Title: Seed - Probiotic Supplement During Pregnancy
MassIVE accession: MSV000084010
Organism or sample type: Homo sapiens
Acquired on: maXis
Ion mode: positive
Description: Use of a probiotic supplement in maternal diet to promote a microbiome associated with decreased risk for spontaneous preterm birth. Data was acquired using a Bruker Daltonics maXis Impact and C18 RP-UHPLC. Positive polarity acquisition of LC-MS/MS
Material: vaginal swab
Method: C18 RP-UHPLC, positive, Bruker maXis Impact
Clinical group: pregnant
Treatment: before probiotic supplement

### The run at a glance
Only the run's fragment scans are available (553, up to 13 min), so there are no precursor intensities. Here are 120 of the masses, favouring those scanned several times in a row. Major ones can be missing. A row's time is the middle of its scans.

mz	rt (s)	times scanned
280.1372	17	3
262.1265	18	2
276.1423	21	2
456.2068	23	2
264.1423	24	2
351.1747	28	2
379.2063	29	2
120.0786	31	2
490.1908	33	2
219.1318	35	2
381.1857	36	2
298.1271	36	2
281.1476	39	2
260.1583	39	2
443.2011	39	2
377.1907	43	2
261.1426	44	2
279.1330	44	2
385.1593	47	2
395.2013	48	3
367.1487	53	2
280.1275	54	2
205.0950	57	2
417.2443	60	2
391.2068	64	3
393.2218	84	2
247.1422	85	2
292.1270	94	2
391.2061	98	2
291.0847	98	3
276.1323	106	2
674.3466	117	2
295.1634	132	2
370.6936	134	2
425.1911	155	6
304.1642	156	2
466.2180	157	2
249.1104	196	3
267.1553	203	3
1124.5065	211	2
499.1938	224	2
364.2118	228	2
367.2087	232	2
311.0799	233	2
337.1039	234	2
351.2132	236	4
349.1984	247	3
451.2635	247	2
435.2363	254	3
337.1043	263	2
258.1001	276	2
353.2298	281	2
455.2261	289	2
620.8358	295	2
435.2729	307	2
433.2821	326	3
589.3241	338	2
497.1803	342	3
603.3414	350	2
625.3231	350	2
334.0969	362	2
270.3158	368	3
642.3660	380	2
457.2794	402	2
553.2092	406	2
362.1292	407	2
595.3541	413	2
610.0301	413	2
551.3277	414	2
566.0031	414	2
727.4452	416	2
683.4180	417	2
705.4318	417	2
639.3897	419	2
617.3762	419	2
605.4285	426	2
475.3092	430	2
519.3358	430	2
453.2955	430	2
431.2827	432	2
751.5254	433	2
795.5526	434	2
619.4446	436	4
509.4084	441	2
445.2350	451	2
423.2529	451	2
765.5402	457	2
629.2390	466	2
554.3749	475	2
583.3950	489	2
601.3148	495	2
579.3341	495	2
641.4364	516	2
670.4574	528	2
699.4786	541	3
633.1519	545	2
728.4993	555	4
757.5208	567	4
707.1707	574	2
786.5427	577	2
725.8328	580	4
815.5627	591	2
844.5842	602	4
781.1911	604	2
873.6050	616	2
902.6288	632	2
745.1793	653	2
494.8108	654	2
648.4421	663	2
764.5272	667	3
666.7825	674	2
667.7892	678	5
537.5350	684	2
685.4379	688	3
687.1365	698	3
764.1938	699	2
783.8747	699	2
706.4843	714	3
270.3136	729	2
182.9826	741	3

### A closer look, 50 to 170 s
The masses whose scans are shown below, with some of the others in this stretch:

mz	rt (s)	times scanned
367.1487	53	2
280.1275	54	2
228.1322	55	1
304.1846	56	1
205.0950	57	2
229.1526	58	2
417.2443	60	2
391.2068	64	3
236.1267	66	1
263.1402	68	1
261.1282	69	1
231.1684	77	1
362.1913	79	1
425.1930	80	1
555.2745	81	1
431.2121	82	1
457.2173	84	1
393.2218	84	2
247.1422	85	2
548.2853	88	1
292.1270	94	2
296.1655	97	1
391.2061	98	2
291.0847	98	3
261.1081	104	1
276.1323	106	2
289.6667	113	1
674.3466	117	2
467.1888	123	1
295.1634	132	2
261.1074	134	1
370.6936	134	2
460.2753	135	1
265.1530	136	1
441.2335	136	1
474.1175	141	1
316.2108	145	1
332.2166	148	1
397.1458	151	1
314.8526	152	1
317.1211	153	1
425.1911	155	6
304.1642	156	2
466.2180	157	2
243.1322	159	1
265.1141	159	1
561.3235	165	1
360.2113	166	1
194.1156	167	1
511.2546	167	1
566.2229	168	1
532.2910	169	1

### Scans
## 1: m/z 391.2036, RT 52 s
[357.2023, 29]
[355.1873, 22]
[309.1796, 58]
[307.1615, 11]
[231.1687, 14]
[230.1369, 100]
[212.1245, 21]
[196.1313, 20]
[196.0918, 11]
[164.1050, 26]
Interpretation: Not annotated.

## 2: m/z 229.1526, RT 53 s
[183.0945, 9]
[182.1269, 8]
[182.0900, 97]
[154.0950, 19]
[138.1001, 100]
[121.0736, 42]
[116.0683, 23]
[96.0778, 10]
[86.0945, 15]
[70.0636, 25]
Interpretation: C11H21N2O3+; most likely C11H20N2O3 as [M+H]+. No structure assigned. (p = 0.98).
Annotated peaks:
m/z 70.0636 C4H8N+ loss of C7H13NO3
m/z 86.0945 C5H12N+ loss of C6H9NO3
m/z 116.0683 C5H10NO2+ loss of C6H11NO
m/z 121.0736 C7H9N2+

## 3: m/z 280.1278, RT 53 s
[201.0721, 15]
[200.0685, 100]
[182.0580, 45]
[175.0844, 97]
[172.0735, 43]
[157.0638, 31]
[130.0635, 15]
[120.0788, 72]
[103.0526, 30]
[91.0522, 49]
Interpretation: Level 3: C13H17N3O4 | [M+H]+ | asparaginyl-phenylalanine or isomer | NC(=O)CC(N)C(=O)NC(Cc1ccccc1)C(=O)O.
Annotated peaks:
m/z 91.0522 C7H7+ loss of C6H11N3O4
m/z 103.0526 C8H7+ loss of C5H11N3O4
m/z 120.0788 C8H10N+ loss of C5H8N2O4
m/z 130.0635 C9H8N+ loss of C4H10N2O4
m/z 157.0638 C11H9O+ loss of C2H9N3O3
m/z 172.0735 C11H10NO+ loss of C2H8N2O3
m/z 175.0844 C10H11N2O+ loss of C3H7NO3
m/z 182.0580 C12H8NO+
m/z 200.0685 C12H10NO2+

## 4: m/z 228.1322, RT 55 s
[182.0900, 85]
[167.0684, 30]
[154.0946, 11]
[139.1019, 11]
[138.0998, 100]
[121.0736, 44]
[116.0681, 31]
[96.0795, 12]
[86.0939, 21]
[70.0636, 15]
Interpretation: Best ion formula, uncertain: C10H18N3O3+. (p = 0.88).
Annotated peaks:
m/z 70.0636 C4H8N+ loss of C6H10N2O3
m/z 86.0939 C5H12N+ loss of C5H6N2O3
m/z 96.0795 C6H10N+ loss of C4H8N2O3
m/z 116.0681 C5H10NO2+ loss of C5H8N2O
m/z 121.0736 C7H9N2+ loss of C3H9NO3
m/z 138.0998 C7H12N3+ loss of C3H6O3
m/z 154.0946 C7H12N3O+ loss of C3H6O2
m/z 167.0684 C9H11O3+ loss of CH7N3
m/z 182.0900 C8H12N3O2+ loss of C2H6O

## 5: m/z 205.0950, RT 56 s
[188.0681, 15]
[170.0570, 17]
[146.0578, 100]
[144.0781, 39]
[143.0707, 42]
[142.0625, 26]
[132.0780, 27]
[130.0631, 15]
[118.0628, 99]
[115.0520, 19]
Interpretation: Likely Tryptophan, NC(Cc1c[nH]c2ccccc12)C(=O)O (C11H12N2O2, [M+H]+). (p = 0.72).
Annotated peaks:
m/z 115.0520 C9H7+ loss of C2H6N2O2
m/z 118.0628 C8H8N+ loss of C3H5NO2
m/z 130.0631 C9H8N+ indolylmethyl (quinolinium)
m/z 132.0780 C9H10N+ loss of C2H3NO2
m/z 142.0625 C10H8N+ loss of CH5NO2
m/z 144.0781 C10H10N+ loss of CH3NO2
m/z 146.0578 C9H8NO+ loss of C2H5NO
m/z 170.0570 C11H8NO+ loss of H2O + NH3
m/z 188.0681 C11H10NO2+ loss of NH3
Ranked candidates for C11H12N2O2 [M+H]+:
Tryptophan, NC(Cc1c[nH]c2ccccc12)C(=O)O 72%
none of these 28%

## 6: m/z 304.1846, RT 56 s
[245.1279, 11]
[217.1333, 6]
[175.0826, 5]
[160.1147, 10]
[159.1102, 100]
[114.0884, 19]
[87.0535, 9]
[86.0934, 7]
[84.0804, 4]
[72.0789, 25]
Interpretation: Tentatively Ser-Val-Val, CC(C)C(NC(=O)C(NC(=O)C(N)CO)C(C)C)C(=O)O or a related isomer (C13H25N3O5, [M+H]+). (p = 0.62).
Annotated peaks:
m/z 72.0789 C4H10N+
m/z 84.0804 C5H10N+
m/z 87.0535 C3H7N2O+
m/z 114.0884 C6H12NO+ loss of C7H14N2O4
m/z 159.1102 C7H15N2O2+ loss of C6H11NO3

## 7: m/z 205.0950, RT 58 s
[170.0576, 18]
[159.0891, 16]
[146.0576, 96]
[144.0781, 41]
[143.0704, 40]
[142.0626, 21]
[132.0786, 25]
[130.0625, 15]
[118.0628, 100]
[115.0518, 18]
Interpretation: Likely Tryptophan, NC(Cc1c[nH]c2ccccc12)C(=O)O (C11H12N2O2, [M+H]+). (p = 0.72). Likely class: Indoles and derivatives.
Annotated peaks:
m/z 115.0518 C9H7+ loss of C2H6N2O2
m/z 118.0628 C8H8N+ loss of C3H5NO2
m/z 130.0625 C9H8N+ indolylmethyl (quinolinium)
m/z 132.0786 C9H10N+ loss of C2H3NO2
m/z 142.0626 C10H8N+ loss of CH5NO2
m/z 144.0781 C10H10N+ loss of CH3NO2
m/z 146.0576 C9H8NO+ loss of C2H5NO
m/z 159.0891 C10H11N2+ tryptophan immonium
m/z 170.0576 C11H8NO+ loss of H2O + NH3
Ranked candidates for C11H12N2O2 [M+H]+:
Tryptophan, NC(Cc1c[nH]c2ccccc12)C(=O)O 72%
none of these 28%

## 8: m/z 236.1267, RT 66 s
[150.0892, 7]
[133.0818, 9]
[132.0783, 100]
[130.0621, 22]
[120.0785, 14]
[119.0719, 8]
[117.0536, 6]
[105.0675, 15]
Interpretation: Tentatively 2-(3-oxobutylamino)-3-phenylpropanoic acid, CC(=O)CCNC(Cc1ccccc1)C(=O)O (C13H17NO3, [M+H]+). (p = 0.61).
Annotated peaks:
m/z 105.0675 C8H9+ loss of C5H9NO3
m/z 117.0536 C5H9O3+ loss of C8H9N
m/z 120.0785 C8H10N+ loss of C5H8O3
m/z 130.0621 C9H8N+ loss of C4H10O3
m/z 132.0783 C9H10N+ loss of C4H8O3
m/z 150.0892 C9H12NO+ loss of C4H6O2
Ranked candidates for C13H17NO3 [M+H]+:
2-(3-oxobutylamino)-3-phenylpropanoic acid, CC(=O)CCNC(Cc1ccccc1)C(=O)O 61%
none of these 39%

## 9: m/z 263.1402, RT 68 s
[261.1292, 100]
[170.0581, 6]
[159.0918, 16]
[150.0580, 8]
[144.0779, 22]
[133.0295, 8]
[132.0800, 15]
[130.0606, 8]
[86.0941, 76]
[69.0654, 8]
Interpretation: Composition C11H23N2O3S+; not identified further. (p = 0.96).
Annotated peaks:
m/z 86.0941 C5H12N+ loss of C6H11NO3S
m/z 132.0800 C9H10N+
m/z 133.0295 C5H9O2S+ loss of C6H14N2O
m/z 144.0779 C10H10N+
m/z 150.0580 C5H12NO2S+ loss of C6H11NO

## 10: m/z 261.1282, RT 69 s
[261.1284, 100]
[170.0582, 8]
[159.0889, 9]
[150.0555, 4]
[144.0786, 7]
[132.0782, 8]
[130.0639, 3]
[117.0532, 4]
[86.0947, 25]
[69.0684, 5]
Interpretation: By mass alone: 86.0947 C5H12N+, 69.0684 C5H9+.

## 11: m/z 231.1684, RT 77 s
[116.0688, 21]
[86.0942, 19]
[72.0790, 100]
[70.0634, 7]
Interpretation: C11H23N2O3+; most likely C11H22N2O3 as [M+H]+. No structure assigned. (p = 0.99).
Annotated peaks:
m/z 70.0634 C4H8N+ loss of C7H15NO3
m/z 72.0790 C4H10N+ loss of C7H13NO3
m/z 86.0942 C5H12N+ loss of C6H11NO3
m/z 116.0688 C5H10NO2+ loss of C6H13NO

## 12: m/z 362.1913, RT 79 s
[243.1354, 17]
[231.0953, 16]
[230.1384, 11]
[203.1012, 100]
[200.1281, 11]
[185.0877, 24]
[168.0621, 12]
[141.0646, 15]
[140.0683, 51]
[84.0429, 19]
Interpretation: C15H28N3O7+; most likely C15H27N3O7 as [M+H]+. No structure assigned. (p = 0.94).
Annotated peaks:
m/z 84.0429 C4H6NO+
m/z 140.0683 C7H10NO2+
m/z 141.0646 C6H9N2O2+
m/z 168.0621 C8H10NO3+ loss of C7H18N2O4
m/z 203.1012 C8H15N2O4+ loss of C7H13NO3
m/z 231.0953 C9H15N2O5+ loss of C6H13NO2
Ranked candidates for C15H27N3O7 [M+H]+:
Thr-Glu-Leu, CC(C)CC(NC(=O)C(CCC(=O)O)NC(=O)C(N)C(C)O)C(=O)O 7%
Thr-Glu-Ile, CCC(C)C(NC(=O)C(CCC(=O)O)NC(=O)C(N)C(C)O)C(=O)O 4%
none of these 89%

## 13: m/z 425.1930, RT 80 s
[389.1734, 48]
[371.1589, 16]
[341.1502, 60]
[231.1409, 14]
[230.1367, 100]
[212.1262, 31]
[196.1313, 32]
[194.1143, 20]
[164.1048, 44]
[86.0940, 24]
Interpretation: Losses from the precursor: 3 H2O to 371.1589. By mass alone: 86.0940 C5H12N+.

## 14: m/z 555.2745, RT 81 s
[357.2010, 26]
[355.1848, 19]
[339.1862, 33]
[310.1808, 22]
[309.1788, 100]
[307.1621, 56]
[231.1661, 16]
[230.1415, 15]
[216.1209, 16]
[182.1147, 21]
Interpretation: Losses from the precursor: C12H20O10 to 231.1661.

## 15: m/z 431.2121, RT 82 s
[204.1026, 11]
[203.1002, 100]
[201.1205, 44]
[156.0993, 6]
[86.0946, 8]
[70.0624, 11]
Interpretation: C18H31N4O8+; most likely C18H30N4O8 as [M+H]+. No structure assigned. (p = 0.97).
Annotated peaks:
m/z 86.0946 C5H12N+
m/z 156.0993 C8H14NO2+
m/z 201.1205 C9H17N2O3+
m/z 203.1002 C8H15N2O4+
Ranked candidates for C18H30N4O8 [M+H]+:
CCC(C)C(NC(=O)C(N)CC(=O)O)C(=O)N1CCCC1C(=O)NC(CO)C(=O)O (in silico) 11%
CC(C)CC(NC(=O)C(N)CC(=O)O)C(=O)N1CCCC1C(=O)NC(CO)C(=O)O (in silico) 6%
none of these 83%

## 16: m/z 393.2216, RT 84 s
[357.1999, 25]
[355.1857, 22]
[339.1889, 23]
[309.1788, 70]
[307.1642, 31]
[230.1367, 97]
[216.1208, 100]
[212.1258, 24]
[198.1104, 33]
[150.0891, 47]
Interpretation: C17H33N2O8+; most likely C17H32N2O8 as [M+H]+. No structure assigned. (p = 0.97).
Annotated peaks:
m/z 150.0891 C9H12NO+
m/z 198.1104 C10H16NO3+ loss of C7H17NO5
m/z 212.1258 C11H18NO3+ loss of C6H15NO5
m/z 216.1208 C10H18NO4+ loss of C7H15NO4
m/z 230.1367 C11H20NO4+ loss of C6H13NO4
m/z 307.1642 C16H23N2O4+
m/z 309.1788 C16H25N2O4+
m/z 339.1889 C17H27N2O5+ loss of 3 H2O
m/z 357.1999 C17H29N2O6+ loss of 2 H2O

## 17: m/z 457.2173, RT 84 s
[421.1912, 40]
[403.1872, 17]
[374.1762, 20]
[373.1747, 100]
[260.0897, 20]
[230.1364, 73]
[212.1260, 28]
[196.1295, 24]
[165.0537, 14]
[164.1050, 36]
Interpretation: C21H33N2O9+; most likely C21H32N2O9 as [M+H]+. No structure assigned. (p = 0.94). Likely class: Carboxylic acids and derivatives.
Annotated peaks:
m/z 164.1050 C10H14NO+
m/z 165.0537 C9H9O3+
m/z 196.1295 C11H18NO2+
m/z 212.1260 C11H18NO3+
m/z 230.1364 C11H20NO4+
m/z 373.1747 C20H25N2O5+
m/z 403.1872 C19H31O9+ loss of C2H2N2
m/z 421.1912 C21H29N2O7+ loss of 2 H2O

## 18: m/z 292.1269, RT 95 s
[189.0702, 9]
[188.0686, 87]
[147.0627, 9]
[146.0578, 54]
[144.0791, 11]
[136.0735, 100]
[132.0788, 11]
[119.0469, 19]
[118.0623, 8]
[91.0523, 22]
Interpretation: Composition C14H18N3O4+; not identified further. (p = 0.99).
Annotated peaks:
m/z 91.0523 C7H7+
m/z 118.0623 C8H8N+ loss of C6H10N2O4
m/z 119.0469 C8H7O+ loss of C6H11N3O3
m/z 132.0788 C9H10N+ loss of C5H8N2O4
m/z 136.0735 C8H10NO+ loss of C6H8N2O3
m/z 144.0791 C10H10N+ loss of C4H8N2O4
m/z 146.0578 C9H8NO+ loss of C5H10N2O3
m/z 188.0686 C11H10NO2+ loss of C3H8N2O2

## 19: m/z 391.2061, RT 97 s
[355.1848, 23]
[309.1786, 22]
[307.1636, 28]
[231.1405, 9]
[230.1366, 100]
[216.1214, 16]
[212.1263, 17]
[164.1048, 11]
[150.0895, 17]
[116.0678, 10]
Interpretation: C17H31N2O8+; most likely C17H30N2O8 as [M+H]+. No structure assigned. (p = 0.91). Likely class: Carboxylic acids and derivatives.
Annotated peaks:
m/z 116.0678 C5H10NO2+
m/z 150.0895 C9H12NO+
m/z 164.1048 C10H14NO+
m/z 212.1263 C11H18NO3+ loss of C6H13NO5
m/z 216.1214 C10H18NO4+ loss of C7H13NO4
m/z 230.1366 C11H20NO4+ loss of C6H11NO4
m/z 307.1636 C16H23N2O4+
m/z 309.1786 C16H25N2O4+
m/z 355.1848 C17H27N2O6+ loss of 2 H2O
Ranked candidates for C17H30N2O8 [M+H]+:
CC(C)CC(NCC(=O)C(O)C(O)C(O)CO)C(=O)N1CCCC1C(=O)O (in silico) 17%
CCC(C)C(NCC(=O)C(O)C(O)C(O)CO)C(=O)N1CCCC1C(=O)O (in silico) 3%
none of these 80%

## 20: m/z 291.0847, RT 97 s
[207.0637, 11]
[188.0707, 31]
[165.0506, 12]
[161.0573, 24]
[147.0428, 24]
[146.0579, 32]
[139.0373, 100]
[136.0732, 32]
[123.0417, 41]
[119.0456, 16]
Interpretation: Tentatively epicatechin, Oc1cc(O)c2c(c1)OC(c1ccc(O)c(O)c1)C(O)C2 or a related isomer (C15H14O6, [M+H]+). (p = 0.57).
Annotated peaks:
m/z 123.0417 C7H7O2+ loss of C8H8O4
m/z 139.0373 C7H7O3+ loss of C8H8O3
m/z 147.0428 C9H7O2+ loss of C6H8O4
m/z 161.0573 C10H9O2+ loss of C5H6O4
m/z 207.0637 C11H11O4+ loss of C4H4O2
Ranked candidates for C15H14O6 [M+H]+:
epicatechin, Oc1cc(O)c2c(c1)OC(c1ccc(O)c(O)c1)C(O)C2 33%
3`,4,4`,5,7-Pentahydroxyflavan, Oc1cc(O)c2c(c1)OC(c1ccc(O)c(O)c1)CC2O 16%
none of these 51%

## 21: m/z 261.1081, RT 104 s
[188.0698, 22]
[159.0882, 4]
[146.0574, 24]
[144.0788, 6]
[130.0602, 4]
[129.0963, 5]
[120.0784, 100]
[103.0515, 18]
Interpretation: No annotation.

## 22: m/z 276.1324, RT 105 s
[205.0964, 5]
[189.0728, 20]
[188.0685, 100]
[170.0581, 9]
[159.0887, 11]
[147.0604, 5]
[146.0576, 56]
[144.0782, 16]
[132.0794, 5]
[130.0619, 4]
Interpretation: Likely Alanyl-tryptophan, CC(N)C(=O)NC(Cc1c[nH]c2ccccc12)C(=O)O or a close isomer (C14H17N3O3, [M+H]+). (p = 0.71).
Annotated peaks:
m/z 132.0794 C9H10N+ loss of C5H8N2O3
m/z 144.0782 C10H10N+ loss of C4H8N2O3
m/z 146.0576 C9H8NO+ loss of C5H10N2O2
m/z 159.0887 C10H11N2+ loss of C4H7NO3
m/z 170.0581 C11H8NO+ loss of C3H10N2O2
m/z 188.0685 C11H10NO2+ loss of C3H8N2O
m/z 205.0964 C11H13N2O2+ loss of C3H5NO

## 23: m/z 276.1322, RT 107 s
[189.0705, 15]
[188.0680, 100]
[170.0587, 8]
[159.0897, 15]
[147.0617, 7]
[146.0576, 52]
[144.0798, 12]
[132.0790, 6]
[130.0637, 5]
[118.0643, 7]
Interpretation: Likely Alanyl-tryptophan, CC(N)C(=O)NC(Cc1c[nH]c2ccccc12)C(=O)O or a close isomer (C14H17N3O3, [M+H]+). (p = 0.71).
Annotated peaks:
m/z 118.0643 C8H8N+ loss of C6H10N2O3
m/z 130.0637 C9H8N+ loss of C5H10N2O3
m/z 132.0790 C9H10N+ loss of C5H8N2O3
m/z 144.0798 C10H10N+ loss of C4H8N2O3
m/z 146.0576 C9H8NO+ loss of C5H10N2O2
m/z 159.0897 C10H11N2+ loss of C4H7NO3
m/z 170.0587 C11H8NO+ loss of C3H10N2O2
m/z 188.0680 C11H10NO2+ loss of C3H8N2O

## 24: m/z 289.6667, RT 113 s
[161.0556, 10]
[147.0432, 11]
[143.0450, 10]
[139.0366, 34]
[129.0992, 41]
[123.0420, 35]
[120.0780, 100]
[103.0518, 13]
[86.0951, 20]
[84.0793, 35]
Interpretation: By mass alone: 86.0951 C5H12N+, 84.0793 C5H10N+.

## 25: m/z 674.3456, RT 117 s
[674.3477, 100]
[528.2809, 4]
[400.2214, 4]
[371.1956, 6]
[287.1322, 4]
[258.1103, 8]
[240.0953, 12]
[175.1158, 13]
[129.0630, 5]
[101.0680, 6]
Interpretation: Best formula C38H45F2N5O4 as [M+H]+; not identified further.
Annotated peaks:
m/z 175.1158 C6H15N4O2+
m/z 240.0953 C10H14N3O4+
m/z 287.1322 C17H17F2N2+
m/z 674.3477 C38H46F2N5O4+ precursor

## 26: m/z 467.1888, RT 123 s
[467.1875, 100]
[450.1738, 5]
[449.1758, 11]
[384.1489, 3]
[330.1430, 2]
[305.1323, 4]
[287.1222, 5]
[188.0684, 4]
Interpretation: Losses from the precursor: H2O to 449.1758, C6H10O5 to 305.1323, C6H12O6 to 287.1222.

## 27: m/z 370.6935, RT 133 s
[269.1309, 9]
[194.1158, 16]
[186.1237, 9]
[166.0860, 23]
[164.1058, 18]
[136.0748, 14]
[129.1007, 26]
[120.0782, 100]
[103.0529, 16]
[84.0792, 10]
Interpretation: By mass alone: 84.0792 C5H10N+.

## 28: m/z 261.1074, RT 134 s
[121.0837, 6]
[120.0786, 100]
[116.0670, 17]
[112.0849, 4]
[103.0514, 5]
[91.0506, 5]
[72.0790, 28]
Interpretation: By mass alone: 72.0790 C4H10N+.

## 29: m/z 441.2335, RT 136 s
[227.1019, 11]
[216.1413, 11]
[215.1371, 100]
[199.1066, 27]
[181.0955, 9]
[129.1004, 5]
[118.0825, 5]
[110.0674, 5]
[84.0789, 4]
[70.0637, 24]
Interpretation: C20H33N4O7+; most likely C20H32N4O7 as [M+H]+. No structure assigned. (p = 0.97).
Annotated peaks:
m/z 70.0637 C4H8N+
m/z 84.0789 C5H10N+
m/z 129.1004 C6H13N2O+
m/z 181.0955 C9H13N2O2+
m/z 199.1066 C9H15N2O3+
m/z 215.1371 C10H19N2O3+
Ranked candidates for C20H32N4O7 [M+H]+:
CC(C)C(NC(=O)C1CCCN1C(=O)C(CCC(=O)O)NC(=O)C1CCCN1)C(=O)O (in silico) 17%
CC(C)C(NC(=O)C1CCCN1C(=O)C1CCCN1C(=O)C(N)CCC(=O)O)C(=O)O (in silico) 5%
none of these 78%

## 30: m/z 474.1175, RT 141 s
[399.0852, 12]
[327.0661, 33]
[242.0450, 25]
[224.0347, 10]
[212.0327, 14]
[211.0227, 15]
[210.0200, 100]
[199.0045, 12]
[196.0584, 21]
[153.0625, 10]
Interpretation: Best ion formula, uncertain: C18H24N3O10S+. (p = 0.82).
Annotated peaks:
m/z 153.0625 C7H9N2O2+
m/z 196.0584 C9H10NO4+
m/z 224.0347 C10H10NO3S+
m/z 327.0661 C14H15O9+ loss of C4H9N3OS

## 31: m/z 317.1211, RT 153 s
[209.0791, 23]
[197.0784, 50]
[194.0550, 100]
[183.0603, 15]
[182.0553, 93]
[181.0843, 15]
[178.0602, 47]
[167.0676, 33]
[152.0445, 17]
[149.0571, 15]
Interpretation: C14H21O8+; most likely C14H20O8 as [M+H]+. No structure assigned. (p = 0.93).
Annotated peaks:
m/z 149.0571 C9H9O2+ loss of C5H12O6
m/z 167.0676 C9H11O3+ loss of C5H10O5
m/z 181.0843 C10H13O3+ loss of C4H8O5
m/z 197.0784 C10H13O4+ loss of C4H8O4
m/z 209.0791 C11H13O4+ loss of C3H8O4

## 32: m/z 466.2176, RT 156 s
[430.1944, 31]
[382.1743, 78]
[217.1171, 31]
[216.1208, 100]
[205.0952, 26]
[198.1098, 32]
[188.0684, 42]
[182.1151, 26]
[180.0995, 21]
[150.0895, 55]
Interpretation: C22H32N3O8+; most likely C22H31N3O8 as [M+H]+. No structure assigned. (p = 0.97). Likely class: Carboxylic acids and derivatives.
Annotated peaks:
m/z 150.0895 C9H12NO+
m/z 180.0995 C10H14NO2+
m/z 182.1151 C10H16NO2+
m/z 188.0684 C11H10NO2+
m/z 198.1098 C10H16NO3+
m/z 205.0952 C11H13N2O2+
m/z 216.1208 C10H18NO4+
m/z 217.1171 C9H17N2O4+
m/z 382.1743 C21H24N3O4+
m/z 430.1944 C22H28N3O6+ loss of 2 H2O
Ranked candidates for C22H31N3O8 [M+H]+:
CC(C)C(NCC(=O)C(O)C(O)C(O)CO)C(=O)NC(Cc1c[nH]c2ccccc12)C(=O)O (in silico) 12%
CC(C)C(NCC1(O)OC(CO)C(O)C1O)C(=O)NC(Cc1c[nH]c2ccccc12)C(=O)O (in silico) 7%
none of these 81%

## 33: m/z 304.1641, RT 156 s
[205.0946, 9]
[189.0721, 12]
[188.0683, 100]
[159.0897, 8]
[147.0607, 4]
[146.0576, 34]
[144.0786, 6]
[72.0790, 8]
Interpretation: Tentatively Val-trp, CC(C)C(N)C(=O)NC(Cc1c[nH]c2ccccc12)C(=O)O or a related isomer (C16H21N3O3, [M+H]+). (p = 0.63).
Annotated peaks:
m/z 72.0790 C4H10N+
m/z 144.0786 C10H10N+ loss of C6H12N2O3
m/z 146.0576 C9H8NO+ loss of C7H14N2O2
m/z 159.0897 C10H11N2+ loss of C6H11NO3
m/z 188.0683 C11H10NO2+ loss of C5H12N2O
m/z 205.0946 C11H13N2O2+ loss of C5H9NO

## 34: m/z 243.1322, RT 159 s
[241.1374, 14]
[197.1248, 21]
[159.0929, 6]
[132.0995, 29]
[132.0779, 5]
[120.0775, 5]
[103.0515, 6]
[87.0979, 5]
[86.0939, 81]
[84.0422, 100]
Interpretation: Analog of Pyroglutamylvaline (CC(C)C(NC(=O)C1CCC(=O)N1)C(=O)O); mass difference +14.0157, +CH2. Ion C11H19N2O4+, neutral C11H18N2O4. The scaffold is a hypothesis.
Annotated peaks:
m/z 84.0422 C4H6NO+ loss of C7H13NO3
m/z 86.0939 C5H12N+ loss of C6H7NO4
m/z 132.0995 C6H14NO2+ loss of C5H5NO2
m/z 197.1248 C10H17N2O2+ loss of CH2O2

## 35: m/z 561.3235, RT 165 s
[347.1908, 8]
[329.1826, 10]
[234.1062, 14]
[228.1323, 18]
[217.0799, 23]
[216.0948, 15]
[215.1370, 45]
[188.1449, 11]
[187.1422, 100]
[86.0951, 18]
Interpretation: C24H45N6O9+; most likely C24H44N6O9 as [M+H]+. No structure assigned. (p = 0.98). Likely class: Carboxylic acids and derivatives.
Annotated peaks:
m/z 86.0951 C5H12N+
m/z 187.1422 C9H19N2O2+
m/z 215.1370 C10H19N2O3+
m/z 216.0948 C8H14N3O4+
m/z 228.1323 C10H18N3O3+
m/z 234.1062 C8H16N3O5+
m/z 347.1908 C14H27N4O6+

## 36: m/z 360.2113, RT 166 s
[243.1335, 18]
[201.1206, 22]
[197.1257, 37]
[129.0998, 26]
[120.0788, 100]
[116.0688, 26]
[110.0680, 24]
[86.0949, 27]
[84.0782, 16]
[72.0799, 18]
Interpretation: C16H30N3O6+; most likely C16H29N3O6 as [M+H]+. No structure assigned. (p = 0.77).
Annotated peaks:
m/z 72.0799 C4H10N+
m/z 84.0782 C5H10N+
m/z 86.0949 C5H12N+
m/z 116.0688 C5H10NO2+
m/z 120.0788 C8H10N+
m/z 129.0998 C6H13N2O+
m/z 197.1257 C10H17N2O2+ loss of C6H13NO4
m/z 201.1206 C9H17N2O3+ loss of C7H13NO3

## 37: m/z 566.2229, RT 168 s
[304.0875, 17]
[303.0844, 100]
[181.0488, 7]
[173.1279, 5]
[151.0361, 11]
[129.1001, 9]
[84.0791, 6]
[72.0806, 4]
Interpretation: Best ion formula, uncertain: C27H36NO12+. (p = 0.68).
Annotated peaks:
m/z 151.0361 C8H7O3+
m/z 181.0488 C9H9O4+
m/z 303.0844 C16H15O6+

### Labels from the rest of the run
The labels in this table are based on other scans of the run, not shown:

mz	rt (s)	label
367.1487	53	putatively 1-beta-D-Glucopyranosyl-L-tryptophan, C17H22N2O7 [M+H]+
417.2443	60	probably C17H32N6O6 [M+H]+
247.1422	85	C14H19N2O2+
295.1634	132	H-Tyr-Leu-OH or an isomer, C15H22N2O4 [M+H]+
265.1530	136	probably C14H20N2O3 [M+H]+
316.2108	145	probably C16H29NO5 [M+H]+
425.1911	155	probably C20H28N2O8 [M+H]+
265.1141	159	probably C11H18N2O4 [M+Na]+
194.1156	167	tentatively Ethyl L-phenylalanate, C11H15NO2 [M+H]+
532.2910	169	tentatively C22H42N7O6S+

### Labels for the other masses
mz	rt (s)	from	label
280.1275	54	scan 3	tentatively asparaginyl-phenylalanine or an isomer, C13H17N3O4 [M+H]+
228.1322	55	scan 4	tentatively C10H18N3O3+
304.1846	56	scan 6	tentatively Ser-Val-Val or an isomer, C13H25N3O5 [M+H]+
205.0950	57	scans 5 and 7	likely Tryptophan, C11H12N2O2 [M+H]+
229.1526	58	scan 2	probably C11H20N2O3 [M+H]+
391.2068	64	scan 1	unknown
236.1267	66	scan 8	tentatively 2-(3-oxobutylamino)-3-phenylpropanoic acid, C13H17NO3 [M+H]+
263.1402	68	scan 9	C11H23N2O3S+
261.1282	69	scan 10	unknown
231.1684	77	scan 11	probably C11H22N2O3 [M+H]+
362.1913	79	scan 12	probably C15H27N3O7 [M+H]+
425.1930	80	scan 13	unknown
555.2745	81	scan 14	unknown
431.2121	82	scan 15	probably C18H30N4O8 [M+H]+
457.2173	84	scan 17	probably C21H32N2O9 [M+H]+
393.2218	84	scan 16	probably C17H32N2O8 [M+H]+
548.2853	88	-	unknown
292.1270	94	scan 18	C14H18N3O4+
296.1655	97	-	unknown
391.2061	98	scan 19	probably C17H30N2O8 [M+H]+
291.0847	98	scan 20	tentatively epicatechin or an isomer, C15H14O6 [M+H]+
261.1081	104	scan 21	unknown
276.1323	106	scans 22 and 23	likely Alanyl-tryptophan or an isomer, C14H17N3O3 [M+H]+
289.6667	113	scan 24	unknown
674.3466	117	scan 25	probably C38H45F2N5O4 [M+H]+
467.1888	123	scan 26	unknown
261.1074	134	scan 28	unknown
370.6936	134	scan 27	unknown
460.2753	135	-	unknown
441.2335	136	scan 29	probably C20H32N4O7 [M+H]+
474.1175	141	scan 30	tentatively C18H24N3O10S+
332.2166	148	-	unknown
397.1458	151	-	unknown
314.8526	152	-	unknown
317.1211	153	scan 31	probably C14H20O8 [M+H]+
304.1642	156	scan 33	tentatively Val-trp or an isomer, C16H21N3O3 [M+H]+
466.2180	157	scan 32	probably C22H31N3O8 [M+H]+
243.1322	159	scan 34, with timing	probably [M+H]+ of the molecule that gives 265.1141 (C11H18N2O4)
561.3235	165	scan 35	probably C24H44N6O9 [M+H]+
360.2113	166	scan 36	probably C16H29N3O6 [M+H]+
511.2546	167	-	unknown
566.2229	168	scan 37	tentatively C27H36NO12+

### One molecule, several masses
- At 159 s, 2 masses probably come from one molecule, C11H18N2O4: 265.1141 [M+Na]+ and 243.1322 [M+H]+.